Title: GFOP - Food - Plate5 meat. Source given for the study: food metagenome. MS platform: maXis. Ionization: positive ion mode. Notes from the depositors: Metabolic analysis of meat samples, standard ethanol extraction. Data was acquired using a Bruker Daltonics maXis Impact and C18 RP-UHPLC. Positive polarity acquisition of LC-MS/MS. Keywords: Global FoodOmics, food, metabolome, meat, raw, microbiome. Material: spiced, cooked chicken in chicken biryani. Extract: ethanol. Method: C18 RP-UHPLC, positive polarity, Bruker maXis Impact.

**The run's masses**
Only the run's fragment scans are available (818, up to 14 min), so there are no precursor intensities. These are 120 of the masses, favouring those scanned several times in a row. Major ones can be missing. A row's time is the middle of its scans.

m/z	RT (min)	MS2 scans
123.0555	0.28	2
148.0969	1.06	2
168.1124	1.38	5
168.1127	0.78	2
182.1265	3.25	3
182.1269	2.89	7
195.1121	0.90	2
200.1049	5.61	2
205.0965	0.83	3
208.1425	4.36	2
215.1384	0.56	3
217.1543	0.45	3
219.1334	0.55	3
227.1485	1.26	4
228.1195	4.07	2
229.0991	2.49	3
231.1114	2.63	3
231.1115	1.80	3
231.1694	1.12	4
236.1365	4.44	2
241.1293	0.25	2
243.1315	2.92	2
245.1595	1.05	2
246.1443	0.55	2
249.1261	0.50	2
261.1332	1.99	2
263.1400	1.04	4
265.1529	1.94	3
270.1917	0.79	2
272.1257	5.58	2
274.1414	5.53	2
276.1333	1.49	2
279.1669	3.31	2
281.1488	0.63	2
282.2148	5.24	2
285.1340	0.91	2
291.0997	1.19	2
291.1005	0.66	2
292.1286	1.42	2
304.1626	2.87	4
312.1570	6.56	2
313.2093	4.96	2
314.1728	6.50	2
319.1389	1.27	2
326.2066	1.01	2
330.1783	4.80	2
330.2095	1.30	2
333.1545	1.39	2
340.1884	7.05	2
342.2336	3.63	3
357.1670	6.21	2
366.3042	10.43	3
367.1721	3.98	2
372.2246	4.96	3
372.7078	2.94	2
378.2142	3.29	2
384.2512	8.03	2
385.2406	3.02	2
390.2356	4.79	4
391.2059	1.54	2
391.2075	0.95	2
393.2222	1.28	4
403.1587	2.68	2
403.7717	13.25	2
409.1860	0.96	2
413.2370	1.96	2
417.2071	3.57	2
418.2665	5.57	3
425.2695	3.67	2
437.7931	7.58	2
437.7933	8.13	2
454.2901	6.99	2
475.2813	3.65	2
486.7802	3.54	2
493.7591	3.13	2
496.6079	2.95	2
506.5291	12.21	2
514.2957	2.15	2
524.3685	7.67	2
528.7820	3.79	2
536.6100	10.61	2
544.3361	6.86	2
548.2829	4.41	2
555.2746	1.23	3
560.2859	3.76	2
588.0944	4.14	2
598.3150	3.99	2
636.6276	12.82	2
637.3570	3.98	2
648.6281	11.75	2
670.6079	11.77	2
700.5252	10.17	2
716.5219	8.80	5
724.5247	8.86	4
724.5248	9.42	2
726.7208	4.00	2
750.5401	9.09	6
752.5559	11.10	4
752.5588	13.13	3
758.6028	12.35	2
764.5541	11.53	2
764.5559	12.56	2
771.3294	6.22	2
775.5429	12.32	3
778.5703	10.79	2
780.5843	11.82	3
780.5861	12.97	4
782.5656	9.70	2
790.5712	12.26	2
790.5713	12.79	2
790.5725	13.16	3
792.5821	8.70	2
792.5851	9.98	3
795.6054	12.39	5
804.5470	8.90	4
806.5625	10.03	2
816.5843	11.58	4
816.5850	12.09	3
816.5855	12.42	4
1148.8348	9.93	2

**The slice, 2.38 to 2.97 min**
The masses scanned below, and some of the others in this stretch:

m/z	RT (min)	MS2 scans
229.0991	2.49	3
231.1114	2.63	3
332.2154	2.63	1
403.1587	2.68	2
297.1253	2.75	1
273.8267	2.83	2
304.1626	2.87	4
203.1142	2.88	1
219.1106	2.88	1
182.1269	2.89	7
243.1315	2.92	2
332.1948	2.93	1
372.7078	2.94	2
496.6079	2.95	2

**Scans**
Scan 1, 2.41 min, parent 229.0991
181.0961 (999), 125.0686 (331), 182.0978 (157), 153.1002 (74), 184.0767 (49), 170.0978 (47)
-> Tentatively cyclo(methionylpropyl), CSCCC1NC(=O)C2CCCN2C1=O or a related isomer (C10H16N2O2S, [M+H]+). Estimated probability 0.60.
Fragment ions:
- m/z 184.0767 C9H14NOS+ (loss of CH3NO)
- m/z 181.0961 C9H13N2O2+ (loss of CH4S)
- m/z 170.0978 C9H16NS+ (loss of CHNO2)

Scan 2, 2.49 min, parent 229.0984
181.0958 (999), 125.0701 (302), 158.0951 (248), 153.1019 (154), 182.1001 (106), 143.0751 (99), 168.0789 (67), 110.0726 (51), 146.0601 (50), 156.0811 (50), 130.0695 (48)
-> Likely formula C10H16N2O2S ([M+H]+, ion C10H17N2O2S+). Estimated probability 0.91.
Fragment ions:
- m/z 181.0958 C9H13N2O2+ (loss of CH4S)
- m/z 153.1019 C8H13N2O+ (loss of C2H4OS)
- m/z 146.0601 C9H8NO+
- m/z 125.0701 C6H9N2O+
Possible structures for C10H16N2O2S [M+H]+ (probability):
- cyclo(methionylpropyl), CSCCC1NC(=O)C2CCCN2C1=O, p=0.35
- none of these, p=0.65

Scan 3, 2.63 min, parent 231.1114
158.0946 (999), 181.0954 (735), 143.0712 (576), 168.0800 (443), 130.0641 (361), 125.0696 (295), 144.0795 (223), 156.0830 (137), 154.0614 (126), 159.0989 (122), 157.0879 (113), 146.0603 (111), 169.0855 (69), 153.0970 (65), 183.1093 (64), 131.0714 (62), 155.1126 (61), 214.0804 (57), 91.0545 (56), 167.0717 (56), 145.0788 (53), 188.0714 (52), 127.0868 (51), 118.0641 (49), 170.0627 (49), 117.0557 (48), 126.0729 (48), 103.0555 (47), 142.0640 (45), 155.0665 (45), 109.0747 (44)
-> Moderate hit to Tetrahydroharman-3-carboxylic acid, CC1NC(C(=O)O)Cc2c1[nH]c1ccccc21; C13H14N2O2 as [M+H]+. The formula is firmer than the structure.
Fragment ions:
- m/z 168.0800 C12H10N+ (loss of CH5NO2)
- m/z 158.0946 C11H12N+ (loss of C2H3NO2)
- m/z 146.0603 C9H8NO+ (loss of C4H7NO)
- m/z 144.0795 C10H10N+ (loss of C3H5NO2)
- m/z 142.0640 C10H8N+ (loss of C3H7NO2)
- m/z 130.0641 C9H8N+
- m/z 118.0641 C8H8N+

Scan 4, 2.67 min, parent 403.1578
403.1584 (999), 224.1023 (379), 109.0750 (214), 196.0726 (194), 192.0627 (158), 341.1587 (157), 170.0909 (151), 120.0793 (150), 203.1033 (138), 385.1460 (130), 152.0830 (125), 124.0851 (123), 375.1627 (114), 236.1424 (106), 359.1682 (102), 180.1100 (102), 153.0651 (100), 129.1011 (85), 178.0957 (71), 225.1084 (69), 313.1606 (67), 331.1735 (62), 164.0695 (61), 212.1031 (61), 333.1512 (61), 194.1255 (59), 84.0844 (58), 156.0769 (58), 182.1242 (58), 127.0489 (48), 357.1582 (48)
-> Precursor loses H2O to 385.1460, CO to 375.1627, CO2 to 359.1682. Candidate ion formulas, none certain: C19H23N4O6+, score 0.34. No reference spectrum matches.

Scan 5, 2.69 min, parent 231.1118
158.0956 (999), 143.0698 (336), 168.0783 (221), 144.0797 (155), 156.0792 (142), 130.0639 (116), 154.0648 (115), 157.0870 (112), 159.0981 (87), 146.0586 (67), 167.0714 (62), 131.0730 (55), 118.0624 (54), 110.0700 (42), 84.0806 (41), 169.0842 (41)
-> C13H14N2O2, seen as [M+H]+. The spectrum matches Tetrahydroharman-3-carboxylic acid, CC1NC(C(=O)O)Cc2c1[nH]c1ccccc21 (MSI level 2).
Fragment ions:
- m/z 158.0956 C11H12N+ (loss of C2H3NO2)
- m/z 156.0792 C11H10N+ (loss of C2H5NO2)
- m/z 154.0648 C11H8N+ (loss of C2H7NO2)
- m/z 146.0586 C9H8NO+ (loss of C4H7NO)
- m/z 144.0797 C10H10N+ (loss of C3H5NO2)
- m/z 130.0639 C9H8N+ indolylmethyl (quinolinium)

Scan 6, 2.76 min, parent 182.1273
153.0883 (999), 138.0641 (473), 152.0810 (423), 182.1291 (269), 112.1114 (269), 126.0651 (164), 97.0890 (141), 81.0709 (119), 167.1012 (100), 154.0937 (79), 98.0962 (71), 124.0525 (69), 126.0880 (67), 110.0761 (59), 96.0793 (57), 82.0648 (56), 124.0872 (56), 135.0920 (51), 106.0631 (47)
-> Likely formula C9H15N3O ([M+H]+, ion C9H16N3O+). Estimated probability 0.97.
Fragment ions:
- m/z 182.1291 C9H16N3O+ precursor
- m/z 152.0810 C7H10N3O+ (loss of C2H6)
- m/z 135.0920 C8H11N2+ (loss of CH5NO)
- m/z 126.0651 C5H8N3O+ (loss of C4H8)
- m/z 124.0872 C6H10N3+ (loss of C3H6O)
- m/z 112.1114 C7H14N+ (loss of C2H2N2O)
- m/z 98.0962 C6H12N+ (loss of C3H4N2O)
- m/z 96.0793 C6H10N+ (loss of C3H6N2O)
- m/z 82.0648 C5H8N+

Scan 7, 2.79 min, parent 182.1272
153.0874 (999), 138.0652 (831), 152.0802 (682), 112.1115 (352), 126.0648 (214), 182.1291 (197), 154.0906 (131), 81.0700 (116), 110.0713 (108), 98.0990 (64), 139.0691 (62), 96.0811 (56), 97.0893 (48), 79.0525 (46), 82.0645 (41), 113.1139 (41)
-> Likely formula C9H15N3O ([M+H]+, ion C9H16N3O+). Estimated probability 0.97.
Fragment ions:
- m/z 182.1291 C9H16N3O+ precursor
- m/z 152.0802 C7H10N3O+ (loss of C2H6)
- m/z 138.0652 C6H8N3O+ (loss of C3H8)
- m/z 126.0648 C5H8N3O+ (loss of C4H8)
- m/z 112.1115 C7H14N+ (loss of C2H2N2O)
- m/z 110.0713 C5H8N3+ (loss of C4H8O)
- m/z 96.0811 C6H10N+ (loss of C3H6N2O)
- m/z 82.0645 C5H8N+
- m/z 81.0700 C6H9+

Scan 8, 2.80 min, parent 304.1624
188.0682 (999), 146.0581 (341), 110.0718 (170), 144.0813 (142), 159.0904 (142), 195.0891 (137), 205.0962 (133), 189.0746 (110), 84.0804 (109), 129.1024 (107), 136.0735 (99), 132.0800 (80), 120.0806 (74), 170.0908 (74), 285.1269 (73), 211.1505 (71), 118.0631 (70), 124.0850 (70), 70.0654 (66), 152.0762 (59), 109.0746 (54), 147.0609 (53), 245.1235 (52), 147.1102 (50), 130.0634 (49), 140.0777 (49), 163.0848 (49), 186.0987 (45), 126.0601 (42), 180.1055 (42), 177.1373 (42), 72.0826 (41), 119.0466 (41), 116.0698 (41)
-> Best ion formula, uncertain: C16H22N3O3+. Estimated probability 0.80.
Fragment ions:
- m/z 205.0962 C11H13N2O2+ (loss of C5H9NO)
- m/z 177.1373 C11H17N2+
- m/z 170.0908 C7H12N3O2+
- m/z 163.0848 C9H11N2O+
- m/z 159.0904 C10H11N2+
- m/z 146.0581 C9H8NO+
- m/z 144.0813 C10H10N+
- m/z 132.0800 C9H10N+
- m/z 130.0634 C9H8N+
- m/z 129.1024 C6H13N2O+
- m/z 120.0806 C8H10N+
- m/z 116.0698 C5H10NO2+
- m/z 110.0718 C5H8N3+
- m/z 109.0746 C6H9N2+
- m/z 84.0804 C5H10N+
- m/z 70.0654 C4H8N+

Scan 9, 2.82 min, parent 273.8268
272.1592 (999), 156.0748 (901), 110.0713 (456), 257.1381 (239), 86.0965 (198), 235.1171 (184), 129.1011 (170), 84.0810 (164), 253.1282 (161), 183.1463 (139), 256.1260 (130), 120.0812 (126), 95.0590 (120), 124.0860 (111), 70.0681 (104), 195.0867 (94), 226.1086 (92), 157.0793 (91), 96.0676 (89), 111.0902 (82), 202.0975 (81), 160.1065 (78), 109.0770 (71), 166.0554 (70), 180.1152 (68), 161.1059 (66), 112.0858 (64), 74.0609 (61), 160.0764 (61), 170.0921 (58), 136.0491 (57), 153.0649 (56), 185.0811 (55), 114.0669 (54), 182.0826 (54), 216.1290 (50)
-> No confident formula. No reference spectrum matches.

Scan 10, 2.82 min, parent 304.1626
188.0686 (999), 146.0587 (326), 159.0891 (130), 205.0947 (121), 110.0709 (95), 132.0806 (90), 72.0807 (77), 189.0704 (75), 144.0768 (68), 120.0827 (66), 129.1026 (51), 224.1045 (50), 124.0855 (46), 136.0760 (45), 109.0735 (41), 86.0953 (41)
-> Tentatively Val-trp, CC(C)C(N)C(=O)NC(Cc1c[nH]c2ccccc12)C(=O)O or a related isomer (C16H21N3O3, [M+H]+). Estimated probability 0.60. Class: Carboxylic acids and derivatives.
Fragment ions:
- m/z 224.1045 C15H14NO+
- m/z 205.0947 C11H13N2O2+ (loss of C5H9NO)
- m/z 188.0686 C11H10NO2+
- m/z 146.0587 C9H8NO+
- m/z 144.0768 C5H10N3O2+
- m/z 136.0760 C8H10NO+
- m/z 132.0806 C9H10N+
- m/z 129.1026 C6H13N2O+
- m/z 124.0855 C6H10N3+
- m/z 110.0709 C5H8N3+
- m/z 86.0953 C5H12N+
- m/z 72.0807 C4H10N+

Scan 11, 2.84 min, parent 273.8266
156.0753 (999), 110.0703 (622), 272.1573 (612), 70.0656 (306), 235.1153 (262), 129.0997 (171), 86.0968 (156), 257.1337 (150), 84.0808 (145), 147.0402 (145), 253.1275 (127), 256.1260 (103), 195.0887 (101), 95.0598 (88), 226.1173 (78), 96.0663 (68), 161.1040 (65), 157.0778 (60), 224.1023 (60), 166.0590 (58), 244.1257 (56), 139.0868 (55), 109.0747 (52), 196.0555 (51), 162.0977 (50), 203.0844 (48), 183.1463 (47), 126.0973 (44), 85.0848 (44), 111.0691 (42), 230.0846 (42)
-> Small ions: 70.0656 C4H8N+. Commonly read as 70.0656 (proline immonium), though other structures fit. No confident formula. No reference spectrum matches.

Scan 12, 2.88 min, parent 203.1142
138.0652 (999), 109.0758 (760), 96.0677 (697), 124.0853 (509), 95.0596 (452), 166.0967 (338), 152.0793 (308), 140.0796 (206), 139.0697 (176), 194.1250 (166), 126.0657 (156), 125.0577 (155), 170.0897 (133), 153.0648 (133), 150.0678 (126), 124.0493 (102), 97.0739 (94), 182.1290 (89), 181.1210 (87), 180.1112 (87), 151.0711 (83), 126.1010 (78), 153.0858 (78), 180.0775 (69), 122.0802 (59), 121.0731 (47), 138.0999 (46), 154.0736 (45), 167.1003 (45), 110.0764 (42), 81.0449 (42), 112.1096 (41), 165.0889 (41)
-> Small ions: 122.0802 C4H12NO3+, 109.0758 C6H9N2+, 95.0596 C5H7N2+. No confident formula. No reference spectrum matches.

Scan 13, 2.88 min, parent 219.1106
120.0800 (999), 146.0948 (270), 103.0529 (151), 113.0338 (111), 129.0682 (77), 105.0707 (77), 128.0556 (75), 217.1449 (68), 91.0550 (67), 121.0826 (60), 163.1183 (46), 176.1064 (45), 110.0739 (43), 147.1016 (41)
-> Likely formula C12H14N2O2 ([M+H]+, ion C12H15N2O2+). Estimated probability 0.97. Class: Carboxylic acids and derivatives.
Fragment ions:
- m/z 176.1064 C11H14NO+ (loss of HNCO)
- m/z 146.0948 C10H12N+ (loss of C2H3NO2)
- m/z 129.0682 C10H9+ (loss of C2H6N2O2)
- m/z 120.0800 C8H10N+ (loss of C4H5NO2)
- m/z 113.0338 C4H5N2O2+
- m/z 105.0707 C8H9+
- m/z 103.0529 C8H7+
- m/z 91.0550 C7H7+
Possible structures for C12H14N2O2 [M+H]+ (probability):
- Cyclo(L-Phe-Ala), CC1NC(=O)C(Cc2ccccc2)NC1=O, p=0.45
- none of these, p=0.55

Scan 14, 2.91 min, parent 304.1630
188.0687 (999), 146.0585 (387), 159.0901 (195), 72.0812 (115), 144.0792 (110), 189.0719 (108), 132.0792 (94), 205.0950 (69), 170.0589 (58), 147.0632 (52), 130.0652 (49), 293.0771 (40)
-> Level 3: C16H21N3O3 | [M+H]+ | Val-trp or isomer | CC(C)C(N)C(=O)NC(Cc1c[nH]c2ccccc12)C(=O)O. Class: Organic acids and derivatives > Carboxylic acids and derivatives.
Fragment ions:
- m/z 205.0950 C11H13N2O2+ (loss of C5H9NO)
- m/z 188.0687 C11H10NO2+
- m/z 170.0589 C11H8NO+
- m/z 159.0901 C10H11N2+
- m/z 146.0585 C9H8NO+
- m/z 144.0792 C10H10N+
- m/z 132.0792 C9H10N+
- m/z 130.0652 C9H8N+
- m/z 72.0812 C4H10N+

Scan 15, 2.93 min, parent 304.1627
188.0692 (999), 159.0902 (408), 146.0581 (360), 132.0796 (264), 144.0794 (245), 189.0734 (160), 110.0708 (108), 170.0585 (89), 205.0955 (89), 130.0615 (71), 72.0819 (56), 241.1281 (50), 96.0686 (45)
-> Tentatively Val-trp, CC(C)C(N)C(=O)NC(Cc1c[nH]c2ccccc12)C(=O)O or a related isomer (C16H21N3O3, [M+H]+). Estimated probability 0.60.
Fragment ions:
- m/z 205.0955 C11H13N2O2+ (loss of C5H9NO)
- m/z 188.0692 C11H10NO2+
- m/z 170.0585 C11H8NO+
- m/z 159.0902 C10H11N2+
- m/z 146.0581 C9H8NO+
- m/z 144.0794 C10H10N+
- m/z 132.0796 C9H10N+
- m/z 110.0708 C5H8N3+

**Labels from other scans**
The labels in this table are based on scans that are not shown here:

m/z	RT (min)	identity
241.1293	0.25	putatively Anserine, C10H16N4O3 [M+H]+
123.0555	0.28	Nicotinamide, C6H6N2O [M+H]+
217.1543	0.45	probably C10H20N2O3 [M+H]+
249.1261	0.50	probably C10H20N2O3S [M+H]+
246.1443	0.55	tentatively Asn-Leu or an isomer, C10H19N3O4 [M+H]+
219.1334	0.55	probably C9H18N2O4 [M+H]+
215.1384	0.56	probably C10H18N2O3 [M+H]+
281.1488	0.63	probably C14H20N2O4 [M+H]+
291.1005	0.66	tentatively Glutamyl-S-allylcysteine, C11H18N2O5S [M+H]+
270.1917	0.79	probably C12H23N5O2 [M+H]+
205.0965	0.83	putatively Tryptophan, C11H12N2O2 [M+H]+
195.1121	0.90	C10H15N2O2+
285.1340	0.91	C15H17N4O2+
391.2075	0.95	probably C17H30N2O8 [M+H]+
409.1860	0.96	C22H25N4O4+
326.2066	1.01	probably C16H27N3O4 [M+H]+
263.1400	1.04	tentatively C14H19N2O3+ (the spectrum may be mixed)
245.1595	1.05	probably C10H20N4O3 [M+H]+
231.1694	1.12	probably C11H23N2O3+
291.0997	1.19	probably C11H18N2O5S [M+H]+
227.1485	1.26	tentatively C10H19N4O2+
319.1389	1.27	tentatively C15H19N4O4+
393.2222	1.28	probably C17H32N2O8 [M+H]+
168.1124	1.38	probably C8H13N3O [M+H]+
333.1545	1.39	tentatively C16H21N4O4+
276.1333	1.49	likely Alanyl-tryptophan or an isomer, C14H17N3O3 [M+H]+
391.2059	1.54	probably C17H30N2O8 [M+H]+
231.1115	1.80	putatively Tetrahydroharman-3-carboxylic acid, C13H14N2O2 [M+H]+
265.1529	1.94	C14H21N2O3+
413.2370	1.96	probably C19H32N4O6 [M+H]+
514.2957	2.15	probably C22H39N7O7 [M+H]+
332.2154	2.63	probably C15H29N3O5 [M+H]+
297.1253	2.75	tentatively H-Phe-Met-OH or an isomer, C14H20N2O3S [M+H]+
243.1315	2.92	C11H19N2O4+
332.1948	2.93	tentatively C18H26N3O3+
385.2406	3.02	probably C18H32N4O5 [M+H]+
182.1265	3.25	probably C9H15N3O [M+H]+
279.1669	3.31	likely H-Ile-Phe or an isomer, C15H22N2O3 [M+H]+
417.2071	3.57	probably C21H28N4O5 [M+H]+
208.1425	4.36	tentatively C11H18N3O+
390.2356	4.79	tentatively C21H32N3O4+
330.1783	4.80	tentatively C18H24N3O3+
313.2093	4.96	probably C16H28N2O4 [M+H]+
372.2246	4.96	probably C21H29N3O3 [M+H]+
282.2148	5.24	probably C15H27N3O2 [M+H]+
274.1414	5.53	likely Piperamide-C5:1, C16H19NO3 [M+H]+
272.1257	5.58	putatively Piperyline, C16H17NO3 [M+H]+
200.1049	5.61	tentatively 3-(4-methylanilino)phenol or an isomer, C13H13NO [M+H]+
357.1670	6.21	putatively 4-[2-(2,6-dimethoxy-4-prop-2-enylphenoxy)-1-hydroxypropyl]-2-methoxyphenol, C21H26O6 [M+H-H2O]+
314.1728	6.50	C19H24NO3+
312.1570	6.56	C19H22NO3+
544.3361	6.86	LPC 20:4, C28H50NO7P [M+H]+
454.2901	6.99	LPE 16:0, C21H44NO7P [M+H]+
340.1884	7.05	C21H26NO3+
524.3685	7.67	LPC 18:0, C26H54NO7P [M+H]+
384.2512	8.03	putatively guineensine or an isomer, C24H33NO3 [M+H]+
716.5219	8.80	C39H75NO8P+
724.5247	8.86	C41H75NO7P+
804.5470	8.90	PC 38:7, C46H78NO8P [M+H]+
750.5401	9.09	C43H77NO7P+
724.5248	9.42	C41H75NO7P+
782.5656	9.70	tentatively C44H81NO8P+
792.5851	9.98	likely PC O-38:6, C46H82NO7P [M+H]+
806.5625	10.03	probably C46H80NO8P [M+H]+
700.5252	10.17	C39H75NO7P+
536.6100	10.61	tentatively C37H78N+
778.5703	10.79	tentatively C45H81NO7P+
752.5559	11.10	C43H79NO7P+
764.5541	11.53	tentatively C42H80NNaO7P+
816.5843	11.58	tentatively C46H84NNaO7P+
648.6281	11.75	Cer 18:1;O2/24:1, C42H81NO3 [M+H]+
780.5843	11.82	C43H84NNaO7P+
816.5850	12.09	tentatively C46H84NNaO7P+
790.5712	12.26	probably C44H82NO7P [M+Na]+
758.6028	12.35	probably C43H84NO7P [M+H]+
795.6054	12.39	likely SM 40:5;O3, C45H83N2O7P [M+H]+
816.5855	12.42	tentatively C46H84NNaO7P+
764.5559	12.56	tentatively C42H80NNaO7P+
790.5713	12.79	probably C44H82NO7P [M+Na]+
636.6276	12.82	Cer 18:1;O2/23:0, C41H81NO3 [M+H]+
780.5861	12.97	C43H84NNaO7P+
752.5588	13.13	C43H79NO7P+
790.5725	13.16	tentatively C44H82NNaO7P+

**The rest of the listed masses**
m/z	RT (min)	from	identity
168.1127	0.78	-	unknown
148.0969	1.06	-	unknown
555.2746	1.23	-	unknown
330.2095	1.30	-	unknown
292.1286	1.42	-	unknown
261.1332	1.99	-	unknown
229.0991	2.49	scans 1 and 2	tentatively cyclo(methionylpropyl) or an isomer, C10H16N2O2S [M+H]+
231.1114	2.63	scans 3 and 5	putatively Tetrahydroharman-3-carboxylic acid, C13H14N2O2 [M+H]+
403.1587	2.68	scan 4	unknown
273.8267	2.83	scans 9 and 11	unknown
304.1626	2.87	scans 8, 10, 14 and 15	tentatively Val-trp or an isomer, C16H21N3O3 [M+H]+
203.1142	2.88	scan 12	unknown
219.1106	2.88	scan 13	probably C12H14N2O2 [M+H]+
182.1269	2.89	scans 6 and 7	probably C9H15N3O [M+H]+
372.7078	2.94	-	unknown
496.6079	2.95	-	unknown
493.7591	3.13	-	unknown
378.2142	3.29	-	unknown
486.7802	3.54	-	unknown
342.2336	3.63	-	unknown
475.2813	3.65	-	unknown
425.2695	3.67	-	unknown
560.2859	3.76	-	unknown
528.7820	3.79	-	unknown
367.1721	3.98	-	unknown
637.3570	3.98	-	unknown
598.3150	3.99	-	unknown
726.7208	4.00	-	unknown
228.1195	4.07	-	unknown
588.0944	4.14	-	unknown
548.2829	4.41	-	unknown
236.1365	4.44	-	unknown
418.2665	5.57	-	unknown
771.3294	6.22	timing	probably [2M+Na]+ of the molecule that gives 357.1670 (C21H26O6)
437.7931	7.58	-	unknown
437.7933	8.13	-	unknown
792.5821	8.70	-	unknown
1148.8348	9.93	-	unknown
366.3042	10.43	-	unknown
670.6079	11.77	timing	probably [M+Na]+ of the molecule that gives 648.6281 (Cer 18:1;O2/24:1)
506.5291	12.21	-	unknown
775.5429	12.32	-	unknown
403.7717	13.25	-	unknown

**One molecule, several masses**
- At 6.21 min, 2 masses probably come from one molecule, putatively 4-[2-(2,6-dimethoxy-4-prop-2-enylphenoxy)-1-hydroxypropyl]-2-methoxyphenol (C21H26O6): 357.1670 [M+H-H2O]+ and 771.3294 [2M+Na]+.
- At 11.75 min, 2 masses probably come from one molecule, Cer 18:1;O2/24:1 (C42H81NO3): 648.6281 [M+H]+ and 670.6079 [M+Na]+.